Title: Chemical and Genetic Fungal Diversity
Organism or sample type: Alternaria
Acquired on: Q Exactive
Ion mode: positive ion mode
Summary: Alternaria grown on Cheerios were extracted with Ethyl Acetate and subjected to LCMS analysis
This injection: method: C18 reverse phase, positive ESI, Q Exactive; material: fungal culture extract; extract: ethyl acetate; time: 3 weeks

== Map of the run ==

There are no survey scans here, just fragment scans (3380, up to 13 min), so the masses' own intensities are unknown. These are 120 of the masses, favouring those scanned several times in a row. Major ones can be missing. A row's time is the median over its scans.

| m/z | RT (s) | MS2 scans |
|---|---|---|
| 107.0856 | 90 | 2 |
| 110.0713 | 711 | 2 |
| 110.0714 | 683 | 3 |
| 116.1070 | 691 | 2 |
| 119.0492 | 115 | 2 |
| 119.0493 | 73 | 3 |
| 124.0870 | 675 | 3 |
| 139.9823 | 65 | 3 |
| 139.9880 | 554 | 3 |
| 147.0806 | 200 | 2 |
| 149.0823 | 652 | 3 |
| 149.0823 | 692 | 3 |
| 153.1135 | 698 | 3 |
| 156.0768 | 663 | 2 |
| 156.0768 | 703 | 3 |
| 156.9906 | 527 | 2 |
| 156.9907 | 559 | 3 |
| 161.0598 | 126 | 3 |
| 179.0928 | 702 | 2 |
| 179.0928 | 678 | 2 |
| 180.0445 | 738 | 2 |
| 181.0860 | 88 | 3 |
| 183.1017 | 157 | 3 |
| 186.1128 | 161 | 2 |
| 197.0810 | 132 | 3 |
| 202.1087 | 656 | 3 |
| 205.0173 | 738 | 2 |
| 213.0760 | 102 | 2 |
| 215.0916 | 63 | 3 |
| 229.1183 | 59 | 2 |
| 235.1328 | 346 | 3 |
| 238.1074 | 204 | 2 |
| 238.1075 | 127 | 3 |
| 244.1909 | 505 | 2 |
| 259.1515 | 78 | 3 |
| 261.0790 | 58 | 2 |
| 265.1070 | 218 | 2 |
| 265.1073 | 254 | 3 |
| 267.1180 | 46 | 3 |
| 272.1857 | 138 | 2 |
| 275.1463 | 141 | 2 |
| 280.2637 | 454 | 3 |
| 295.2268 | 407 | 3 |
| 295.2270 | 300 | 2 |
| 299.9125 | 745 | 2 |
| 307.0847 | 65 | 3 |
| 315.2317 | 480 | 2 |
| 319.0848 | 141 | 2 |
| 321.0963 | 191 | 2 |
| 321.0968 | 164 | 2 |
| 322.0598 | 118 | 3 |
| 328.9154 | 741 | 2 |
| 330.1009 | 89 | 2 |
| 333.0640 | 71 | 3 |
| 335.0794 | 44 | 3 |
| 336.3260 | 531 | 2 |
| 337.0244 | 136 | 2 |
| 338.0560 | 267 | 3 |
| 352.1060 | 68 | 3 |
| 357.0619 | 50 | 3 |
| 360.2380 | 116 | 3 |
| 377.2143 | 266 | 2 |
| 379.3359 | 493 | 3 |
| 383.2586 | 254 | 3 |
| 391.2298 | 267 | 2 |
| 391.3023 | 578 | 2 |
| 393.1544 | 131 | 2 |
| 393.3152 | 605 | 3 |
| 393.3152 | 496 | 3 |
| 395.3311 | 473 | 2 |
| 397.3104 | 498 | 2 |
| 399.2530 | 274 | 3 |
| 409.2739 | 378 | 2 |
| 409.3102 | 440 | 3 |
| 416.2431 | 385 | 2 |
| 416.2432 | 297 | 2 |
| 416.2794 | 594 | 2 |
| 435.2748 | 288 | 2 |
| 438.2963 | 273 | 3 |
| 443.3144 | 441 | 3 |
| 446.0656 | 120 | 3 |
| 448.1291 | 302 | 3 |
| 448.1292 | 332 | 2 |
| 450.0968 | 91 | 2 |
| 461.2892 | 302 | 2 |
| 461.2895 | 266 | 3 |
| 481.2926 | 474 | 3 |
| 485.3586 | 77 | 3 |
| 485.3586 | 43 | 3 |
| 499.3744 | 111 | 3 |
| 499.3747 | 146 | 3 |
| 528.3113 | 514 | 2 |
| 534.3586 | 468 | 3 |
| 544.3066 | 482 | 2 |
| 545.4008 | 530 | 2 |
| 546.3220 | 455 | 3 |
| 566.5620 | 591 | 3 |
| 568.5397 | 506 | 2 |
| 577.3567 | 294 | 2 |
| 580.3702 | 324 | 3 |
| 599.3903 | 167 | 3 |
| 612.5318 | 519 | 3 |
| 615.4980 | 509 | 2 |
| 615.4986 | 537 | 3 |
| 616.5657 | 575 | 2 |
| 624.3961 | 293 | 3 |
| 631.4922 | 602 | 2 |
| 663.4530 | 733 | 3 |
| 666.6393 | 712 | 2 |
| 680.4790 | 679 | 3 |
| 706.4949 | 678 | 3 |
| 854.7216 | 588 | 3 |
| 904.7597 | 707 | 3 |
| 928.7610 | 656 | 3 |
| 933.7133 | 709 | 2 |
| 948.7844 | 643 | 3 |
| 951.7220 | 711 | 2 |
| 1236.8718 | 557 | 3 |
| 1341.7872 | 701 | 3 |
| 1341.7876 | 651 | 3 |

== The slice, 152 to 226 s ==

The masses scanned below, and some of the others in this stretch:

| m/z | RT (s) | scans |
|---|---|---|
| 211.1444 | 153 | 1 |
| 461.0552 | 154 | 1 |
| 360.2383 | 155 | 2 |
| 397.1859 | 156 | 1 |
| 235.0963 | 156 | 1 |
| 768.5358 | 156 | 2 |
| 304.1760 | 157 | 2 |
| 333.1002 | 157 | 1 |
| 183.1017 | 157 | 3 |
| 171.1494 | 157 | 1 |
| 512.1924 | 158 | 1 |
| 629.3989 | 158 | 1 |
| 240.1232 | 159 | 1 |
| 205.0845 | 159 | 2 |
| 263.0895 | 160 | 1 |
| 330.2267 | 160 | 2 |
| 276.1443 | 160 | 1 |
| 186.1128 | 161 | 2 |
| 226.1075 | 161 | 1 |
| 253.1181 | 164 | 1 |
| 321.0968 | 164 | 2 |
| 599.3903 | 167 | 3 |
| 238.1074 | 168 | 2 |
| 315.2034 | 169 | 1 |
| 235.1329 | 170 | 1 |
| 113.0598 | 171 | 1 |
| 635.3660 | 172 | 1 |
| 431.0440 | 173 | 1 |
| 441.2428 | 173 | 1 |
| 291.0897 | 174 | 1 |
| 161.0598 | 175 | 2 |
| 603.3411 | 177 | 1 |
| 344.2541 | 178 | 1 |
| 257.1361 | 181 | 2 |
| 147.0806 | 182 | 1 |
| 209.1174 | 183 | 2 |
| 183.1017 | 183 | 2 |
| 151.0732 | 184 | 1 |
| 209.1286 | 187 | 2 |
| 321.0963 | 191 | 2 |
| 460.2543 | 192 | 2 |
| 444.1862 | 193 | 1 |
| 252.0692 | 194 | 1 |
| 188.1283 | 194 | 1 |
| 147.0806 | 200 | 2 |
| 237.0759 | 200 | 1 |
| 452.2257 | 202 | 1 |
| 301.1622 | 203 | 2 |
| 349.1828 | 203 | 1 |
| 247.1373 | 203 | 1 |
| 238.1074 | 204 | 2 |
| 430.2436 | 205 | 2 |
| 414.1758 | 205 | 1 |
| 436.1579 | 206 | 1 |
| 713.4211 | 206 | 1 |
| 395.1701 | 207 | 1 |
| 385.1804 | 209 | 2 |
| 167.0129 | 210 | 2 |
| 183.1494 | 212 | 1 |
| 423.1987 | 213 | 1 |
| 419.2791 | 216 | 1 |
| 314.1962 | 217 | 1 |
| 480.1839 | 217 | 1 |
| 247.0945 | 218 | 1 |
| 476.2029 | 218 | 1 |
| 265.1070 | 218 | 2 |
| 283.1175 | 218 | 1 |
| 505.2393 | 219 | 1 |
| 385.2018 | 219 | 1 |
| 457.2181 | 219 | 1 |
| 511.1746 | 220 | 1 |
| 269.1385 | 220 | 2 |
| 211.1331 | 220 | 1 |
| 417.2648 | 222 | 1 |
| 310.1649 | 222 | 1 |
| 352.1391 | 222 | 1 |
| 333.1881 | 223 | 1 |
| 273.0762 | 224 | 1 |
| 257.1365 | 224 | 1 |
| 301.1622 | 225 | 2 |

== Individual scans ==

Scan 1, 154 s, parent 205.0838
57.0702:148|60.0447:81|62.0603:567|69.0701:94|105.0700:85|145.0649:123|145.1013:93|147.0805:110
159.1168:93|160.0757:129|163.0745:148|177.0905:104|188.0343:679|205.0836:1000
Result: Ion formula probably C10H14NaO3+. This scan alone may not settle the call.

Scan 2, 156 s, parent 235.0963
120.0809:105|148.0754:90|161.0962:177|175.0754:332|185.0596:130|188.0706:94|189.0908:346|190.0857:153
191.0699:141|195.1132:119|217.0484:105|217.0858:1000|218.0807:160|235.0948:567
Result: Formula candidates: C13H15O4+, score 0.95. If right, neutral C13H14O4, [M+H]+. If C13H15O4+: fragments: 217.0858 C13H13O3+, 189.0908 C12H13O2+, 175.0754 C11H11O2+, 161.0962 C11H13O+. Losses from the precursor: H2O to 217.0858, CH2O2 to 189.0908, C2H4O2 to 175.0754, C2H2O3 to 161.0962.

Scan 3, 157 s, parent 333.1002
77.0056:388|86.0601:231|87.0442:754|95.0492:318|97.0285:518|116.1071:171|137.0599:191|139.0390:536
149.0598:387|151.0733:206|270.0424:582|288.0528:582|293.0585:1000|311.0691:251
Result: By mass alone: 139.0390 C7H7O3+, 97.0285 C5H5O2+, 95.0492 C6H7O+, 87.0442 C4H7O2+, 86.0601 C4H8NO+.

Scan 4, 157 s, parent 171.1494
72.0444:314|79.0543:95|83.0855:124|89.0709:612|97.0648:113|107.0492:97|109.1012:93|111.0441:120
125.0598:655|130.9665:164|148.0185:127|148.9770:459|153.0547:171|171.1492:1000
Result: Composition C9H19N2O+; not identified further. This scan alone may not settle the call.

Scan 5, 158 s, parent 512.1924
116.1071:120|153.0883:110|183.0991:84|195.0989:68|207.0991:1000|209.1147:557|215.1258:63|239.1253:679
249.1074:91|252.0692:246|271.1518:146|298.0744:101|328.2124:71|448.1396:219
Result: By mass alone: 116.1071 C6H14NO+.

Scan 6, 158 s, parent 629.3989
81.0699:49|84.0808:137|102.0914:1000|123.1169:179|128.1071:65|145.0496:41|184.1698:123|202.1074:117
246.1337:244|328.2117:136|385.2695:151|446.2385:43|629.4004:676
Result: Fragment formulas: 246.1337 C11H20NO5+, 123.1169 C9H15+, 102.0914 C5H12NO+. Ion formula probably C32H57N2O10+.
Chance of each structure for C32H56N2O10 [M+H]+: 14% CC1(C)CC(OC(=O)CCC(=O)OCCOC(=O)CCC(=O)OC2CC(C)(C)N(CCO)C(C)(C)C2)CC(C)(C)N1CCO (in silico); 86% not listed

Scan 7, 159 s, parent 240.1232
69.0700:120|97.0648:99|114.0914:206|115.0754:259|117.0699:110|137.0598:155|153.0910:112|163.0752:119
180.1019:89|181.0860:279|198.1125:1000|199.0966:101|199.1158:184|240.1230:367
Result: Assigned product ions: 198.1125 C10H16NO3+, 181.0860 C10H13O3+, 115.0754 C6H11O2+, 114.0914 C6H12NO+. C12H18NO4+; most likely C12H17NO4 as [M+H]+. No structure assigned.

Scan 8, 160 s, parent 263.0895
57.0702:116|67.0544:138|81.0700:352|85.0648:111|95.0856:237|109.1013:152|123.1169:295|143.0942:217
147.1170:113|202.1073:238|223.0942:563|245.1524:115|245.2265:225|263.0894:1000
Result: By mass alone: 123.1169 C9H15+, 109.1013 C8H13+, 95.0856 C7H11+, 81.0700 C6H9+, 67.0544 C5H7+.

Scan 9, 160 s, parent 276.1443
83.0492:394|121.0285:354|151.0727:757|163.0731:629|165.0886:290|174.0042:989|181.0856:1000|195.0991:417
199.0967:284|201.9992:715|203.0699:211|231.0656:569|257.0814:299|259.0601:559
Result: Ion formula probably C12H22NO6+. This scan alone may not settle the call. Some main peaks are unassigned, so the spectrum may be mixed.

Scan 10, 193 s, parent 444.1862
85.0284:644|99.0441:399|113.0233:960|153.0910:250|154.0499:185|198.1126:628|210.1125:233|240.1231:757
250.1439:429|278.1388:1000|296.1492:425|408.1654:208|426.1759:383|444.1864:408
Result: Fragments: 278.1388 C15H20NO4+, 250.1439 C14H20NO3+, 240.1231 C12H18NO4+, 198.1126 C10H16NO3+, 113.0233 C5H5O3+, 85.0284 C4H5O2+. Composition C20H30NO10+; not identified further.

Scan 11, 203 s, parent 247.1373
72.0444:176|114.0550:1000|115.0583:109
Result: Ion formula probably C11H20NO5+. What was isolated is the M+1 isotope of that ion.

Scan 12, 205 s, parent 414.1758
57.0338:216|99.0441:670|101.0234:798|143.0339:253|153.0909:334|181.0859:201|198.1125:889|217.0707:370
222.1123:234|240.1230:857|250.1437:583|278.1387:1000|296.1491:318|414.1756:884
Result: Fragment formulas: 278.1387 C15H20NO4+, 198.1125 C10H16NO3+. Composition C19H28NO9+; not identified further.

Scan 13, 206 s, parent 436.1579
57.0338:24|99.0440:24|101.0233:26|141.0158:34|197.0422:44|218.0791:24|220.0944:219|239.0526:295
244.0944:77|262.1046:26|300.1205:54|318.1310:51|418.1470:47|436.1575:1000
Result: Peaks explained: 300.1205 C15H19NNaO4+, 244.0944 C12H15NNaO3+, 239.0526 C9H12NaO6+, 220.0944 C10H15NNaO3+. C19H27NNaO9+; most likely C19H27NO9 as [M+Na]+. No structure assigned.

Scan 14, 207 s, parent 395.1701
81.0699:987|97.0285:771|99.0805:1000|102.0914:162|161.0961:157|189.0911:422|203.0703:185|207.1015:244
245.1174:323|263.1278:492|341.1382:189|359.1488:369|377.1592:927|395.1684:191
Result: Fragments: 377.1592 C20H25O7+, 99.0805 C6H11O+, 97.0285 C5H5O2+, 81.0699 C6H9+. C20H27O8+; most likely C20H26O8 as [M+H]+. No structure assigned.

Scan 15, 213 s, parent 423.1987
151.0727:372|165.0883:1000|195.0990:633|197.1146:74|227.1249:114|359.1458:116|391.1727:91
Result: Formula candidates: C20H32NaO8+, score 0.32.

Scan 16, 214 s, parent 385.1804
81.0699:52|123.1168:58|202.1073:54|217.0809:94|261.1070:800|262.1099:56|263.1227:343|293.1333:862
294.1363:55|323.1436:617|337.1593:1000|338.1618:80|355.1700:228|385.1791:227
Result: Fragments: 337.1593 C12H22N6NaO4+, 293.1333 C10H18N6NaO3+. Tentatively COCN(CO)c1nc(N(CO)COC)nc(N(COC)COC)n1 (C13H26N6O6, [M+Na]+).
Chance of each structure for C13H26N6O6 [M+Na]+: 52% COCN(CO)c1nc(N(CO)COC)nc(N(COC)COC)n1; 10% COCN(COC)c1nc(N(CO)CO)nc(N(COC)COC)n1; 38% not listed

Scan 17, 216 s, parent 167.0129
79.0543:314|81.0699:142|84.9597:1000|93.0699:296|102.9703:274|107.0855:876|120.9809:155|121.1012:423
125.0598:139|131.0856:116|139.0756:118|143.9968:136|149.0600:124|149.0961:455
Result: Reads as inorganic or metal-containing ion. This scan alone may not settle the call.

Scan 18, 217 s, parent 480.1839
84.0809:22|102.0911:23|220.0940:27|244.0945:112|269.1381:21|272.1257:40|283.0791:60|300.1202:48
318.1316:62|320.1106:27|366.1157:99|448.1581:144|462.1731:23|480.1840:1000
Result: Peaks explained: 448.1581 C20H27NNaO9+, 244.0945 C12H15NNaO3+. C21H31NNaO10+; most likely C21H31NO10 as [M+Na]+. No structure assigned.

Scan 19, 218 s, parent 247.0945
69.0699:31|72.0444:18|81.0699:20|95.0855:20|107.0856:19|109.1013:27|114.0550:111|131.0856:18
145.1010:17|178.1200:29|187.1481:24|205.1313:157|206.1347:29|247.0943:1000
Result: Ion formula probably C12H16NaO4+. This scan alone may not settle the call.

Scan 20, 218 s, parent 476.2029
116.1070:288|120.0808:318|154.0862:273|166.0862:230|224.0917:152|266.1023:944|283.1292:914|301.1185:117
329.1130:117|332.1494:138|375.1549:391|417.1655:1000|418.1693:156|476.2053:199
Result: Fragments: 417.1655 C21H25N2O7+, 266.1023 C13H16NO5+. Ion formula probably C23H30N3O8+.

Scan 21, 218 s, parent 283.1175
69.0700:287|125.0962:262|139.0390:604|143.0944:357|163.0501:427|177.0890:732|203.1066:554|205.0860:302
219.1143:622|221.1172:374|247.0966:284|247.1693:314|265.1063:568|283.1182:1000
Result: Losses from the precursor: H2O to 265.1063, 2 H2O to 247.0966. By mass alone: 139.0390 C7H7O3+, 125.0962 C8H13O+, 69.0700 C5H9+.

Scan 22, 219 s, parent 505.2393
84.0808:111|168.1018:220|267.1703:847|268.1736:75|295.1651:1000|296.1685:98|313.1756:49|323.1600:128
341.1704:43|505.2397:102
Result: Formula candidates: C22H37N2O11+, score 0.90; C23H41N2O6S2+, score 0.09. If right, neutral C22H36N2O11, [M+H]+. By mass alone: 84.0808 C5H10N+.

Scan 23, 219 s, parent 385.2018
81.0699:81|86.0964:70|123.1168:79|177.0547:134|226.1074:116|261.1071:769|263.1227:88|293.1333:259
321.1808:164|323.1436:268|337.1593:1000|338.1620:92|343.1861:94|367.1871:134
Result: By mass alone: 123.1168 C9H15+, 86.0964 C5H12N+, 81.0699 C6H9+.

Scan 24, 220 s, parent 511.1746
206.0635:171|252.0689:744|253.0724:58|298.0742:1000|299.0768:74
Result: C23H31N2O9S+; most likely C23H30N2O9S as [M+H]+. No structure assigned. This scan alone may not settle the call.
Chance of each structure for C23H30N2O9S [M+H]+: 16% CC(=O)NC(CSC1CCCC(C)OC(=O)Cc2cc(O)cc(O)c2C(=O)C1)C(=O)NCC(=O)O (in silico); 84% not listed

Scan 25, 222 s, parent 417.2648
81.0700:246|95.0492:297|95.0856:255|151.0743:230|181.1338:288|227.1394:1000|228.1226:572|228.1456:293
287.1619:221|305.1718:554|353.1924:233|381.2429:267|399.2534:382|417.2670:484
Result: Losses from the precursor: H2O to 399.2534, 2 H2O to 381.2429. By mass alone: 95.0856 C7H11+, 95.0492 C6H7O+, 81.0700 C6H9+.

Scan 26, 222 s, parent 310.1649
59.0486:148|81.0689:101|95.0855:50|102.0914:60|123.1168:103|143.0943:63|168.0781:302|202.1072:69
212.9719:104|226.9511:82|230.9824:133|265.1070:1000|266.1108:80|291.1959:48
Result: Assigned product ions: 265.1070 C14H17O5+, 123.1168 C9H15+, 59.0486 C3H7O+. C16H24NO5+; most likely C16H20O5 as [M+NH4]+. No structure assigned.

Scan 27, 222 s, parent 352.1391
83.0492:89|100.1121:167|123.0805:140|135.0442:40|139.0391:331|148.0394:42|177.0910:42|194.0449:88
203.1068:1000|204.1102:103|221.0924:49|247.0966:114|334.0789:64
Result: Assigned product ions: 203.1068 C13H15O2+, 139.0391 C7H7O3+. C17H22NO7+; most likely C17H21NO7 as [M+H]+. No structure assigned.
Chance of each structure for C17H21NO7 [M+H]+: 20% COc1cc(C(C)=CC(C)=CC(=O)NC(CO)C(=O)O)oc(=O)c1C (in silico); 80% not listed

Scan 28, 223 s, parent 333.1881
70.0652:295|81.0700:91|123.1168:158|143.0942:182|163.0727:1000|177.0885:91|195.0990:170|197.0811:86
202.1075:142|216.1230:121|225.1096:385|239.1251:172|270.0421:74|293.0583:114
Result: C12H25N6O5+; most likely C12H24N6O5 as [M+H]+. No structure assigned. This scan alone may not settle the call.

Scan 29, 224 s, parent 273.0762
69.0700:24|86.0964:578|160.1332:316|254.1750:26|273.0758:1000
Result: By mass alone: 86.0964 C5H12N+. Often a marker: 86.0964 (leucine or isoleucine immonium); isomers are possible.

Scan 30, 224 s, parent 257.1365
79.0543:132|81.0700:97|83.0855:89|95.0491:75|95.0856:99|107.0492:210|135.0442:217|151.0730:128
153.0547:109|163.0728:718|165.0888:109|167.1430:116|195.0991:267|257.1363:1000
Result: Formula candidates: C11H22NaO5+, score 0.16. By mass alone: 167.1430 C11H19O+, 153.0547 C8H9O3+, 107.0492 C7H7O+, 95.0856 C7H11+, 79.0543 C6H7+.

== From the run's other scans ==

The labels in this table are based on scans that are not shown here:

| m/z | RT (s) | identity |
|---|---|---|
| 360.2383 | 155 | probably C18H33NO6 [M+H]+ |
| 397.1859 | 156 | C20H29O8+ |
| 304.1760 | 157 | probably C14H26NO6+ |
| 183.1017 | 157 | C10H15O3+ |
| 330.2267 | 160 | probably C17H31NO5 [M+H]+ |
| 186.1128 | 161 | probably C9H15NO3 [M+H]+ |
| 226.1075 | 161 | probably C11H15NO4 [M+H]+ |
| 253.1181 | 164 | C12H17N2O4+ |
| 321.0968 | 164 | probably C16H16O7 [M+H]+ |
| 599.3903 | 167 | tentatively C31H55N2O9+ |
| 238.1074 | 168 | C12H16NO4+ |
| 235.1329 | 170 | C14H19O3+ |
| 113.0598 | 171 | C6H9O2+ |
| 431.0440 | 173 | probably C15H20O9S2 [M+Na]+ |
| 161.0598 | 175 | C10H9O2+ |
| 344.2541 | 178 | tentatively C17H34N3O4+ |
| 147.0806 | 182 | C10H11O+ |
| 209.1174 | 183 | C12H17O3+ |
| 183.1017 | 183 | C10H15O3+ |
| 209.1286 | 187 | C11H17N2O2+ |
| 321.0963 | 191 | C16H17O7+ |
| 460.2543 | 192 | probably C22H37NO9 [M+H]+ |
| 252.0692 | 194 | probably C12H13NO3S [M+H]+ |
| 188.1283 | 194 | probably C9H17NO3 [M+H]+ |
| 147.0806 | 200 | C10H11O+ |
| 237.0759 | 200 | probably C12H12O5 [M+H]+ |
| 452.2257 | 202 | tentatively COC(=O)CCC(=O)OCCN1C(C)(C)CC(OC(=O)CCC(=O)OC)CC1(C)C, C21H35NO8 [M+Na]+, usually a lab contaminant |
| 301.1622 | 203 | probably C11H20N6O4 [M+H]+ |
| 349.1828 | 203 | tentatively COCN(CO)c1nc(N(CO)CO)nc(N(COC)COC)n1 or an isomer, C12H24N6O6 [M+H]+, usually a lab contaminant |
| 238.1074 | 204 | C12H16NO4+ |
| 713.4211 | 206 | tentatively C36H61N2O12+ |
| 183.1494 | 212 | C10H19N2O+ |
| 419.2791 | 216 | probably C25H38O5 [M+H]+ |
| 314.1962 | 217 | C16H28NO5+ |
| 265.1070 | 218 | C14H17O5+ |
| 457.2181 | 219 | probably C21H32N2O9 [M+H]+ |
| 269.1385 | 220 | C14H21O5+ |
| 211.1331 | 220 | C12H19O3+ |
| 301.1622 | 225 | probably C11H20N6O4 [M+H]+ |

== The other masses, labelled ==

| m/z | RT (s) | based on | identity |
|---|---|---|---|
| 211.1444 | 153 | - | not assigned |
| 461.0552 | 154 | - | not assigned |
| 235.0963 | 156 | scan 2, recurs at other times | not assigned (perhaps background, or a peak's tail) |
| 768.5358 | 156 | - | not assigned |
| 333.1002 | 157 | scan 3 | not assigned |
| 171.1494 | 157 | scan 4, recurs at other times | probably C9H19N2O+ (perhaps background, or a peak's tail) |
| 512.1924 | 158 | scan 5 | not assigned |
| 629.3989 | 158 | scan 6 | tentatively C32H57N2O10+ |
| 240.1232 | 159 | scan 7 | probably C12H17NO4 [M+H]+ |
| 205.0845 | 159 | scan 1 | tentatively C10H14NaO3+ |
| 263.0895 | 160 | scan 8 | not assigned |
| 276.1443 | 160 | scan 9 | tentatively C12H22NO6+ (the spectrum may be mixed) |
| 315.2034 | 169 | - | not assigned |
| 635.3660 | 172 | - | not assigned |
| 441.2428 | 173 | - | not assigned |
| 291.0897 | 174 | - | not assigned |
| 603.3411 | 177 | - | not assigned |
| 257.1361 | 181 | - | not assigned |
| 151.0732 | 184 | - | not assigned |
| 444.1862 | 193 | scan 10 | C20H30NO10+ |
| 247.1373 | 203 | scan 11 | perhaps an isotope peak of C11H20NO5+ |
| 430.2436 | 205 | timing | probably [M+H]+ of the molecule that gives 452.2257 (C21H35NO8), usually a lab contaminant |
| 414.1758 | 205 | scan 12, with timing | probably [M+H]+ of the molecule that gives 436.1579 (C19H27NO9) |
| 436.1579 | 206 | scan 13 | probably C19H27NO9 [M+Na]+ |
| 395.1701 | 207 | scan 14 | probably C20H26O8 [M+H]+ |
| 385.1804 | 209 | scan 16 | tentatively COCN(CO)c1nc(N(CO)COC)nc(N(COC)COC)n1, C13H26N6O6 [M+Na]+, usually a lab contaminant |
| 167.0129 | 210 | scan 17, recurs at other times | probably an inorganic or metal-containing ion (perhaps background, or a peak's tail) |
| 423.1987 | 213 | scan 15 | not assigned |
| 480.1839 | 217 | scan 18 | probably C21H31NO10 [M+Na]+ |
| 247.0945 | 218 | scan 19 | tentatively C12H16NaO4+ |
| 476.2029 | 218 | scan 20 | tentatively C23H30N3O8+ |
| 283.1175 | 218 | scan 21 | not assigned |
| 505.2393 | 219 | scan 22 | not assigned |
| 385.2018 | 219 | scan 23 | not assigned |
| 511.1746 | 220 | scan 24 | probably C23H30N2O9S [M+H]+ |
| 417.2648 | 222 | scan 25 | not assigned |
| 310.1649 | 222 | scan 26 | probably C16H20O5 [M+NH4]+ |
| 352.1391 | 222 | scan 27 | probably C17H21NO7 [M+H]+ |
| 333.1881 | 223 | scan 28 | probably C12H24N6O5 [M+H]+ |
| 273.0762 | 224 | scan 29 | not assigned |
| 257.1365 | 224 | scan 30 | not assigned |

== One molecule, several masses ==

- At 202 s, 2 masses probably come from one molecule, tentatively COC(=O)CCC(=O)OCCN1C(C)(C)CC(OC(=O)CCC(=O)OC)CC1(C)C (C21H35NO8), usually a lab contaminant: 452.2257 [M+Na]+ and 430.2436 [M+H]+.
- At 206 s, 2 masses probably come from one molecule, C19H27NO9: 436.1579 [M+Na]+ and 414.1758 [M+H]+.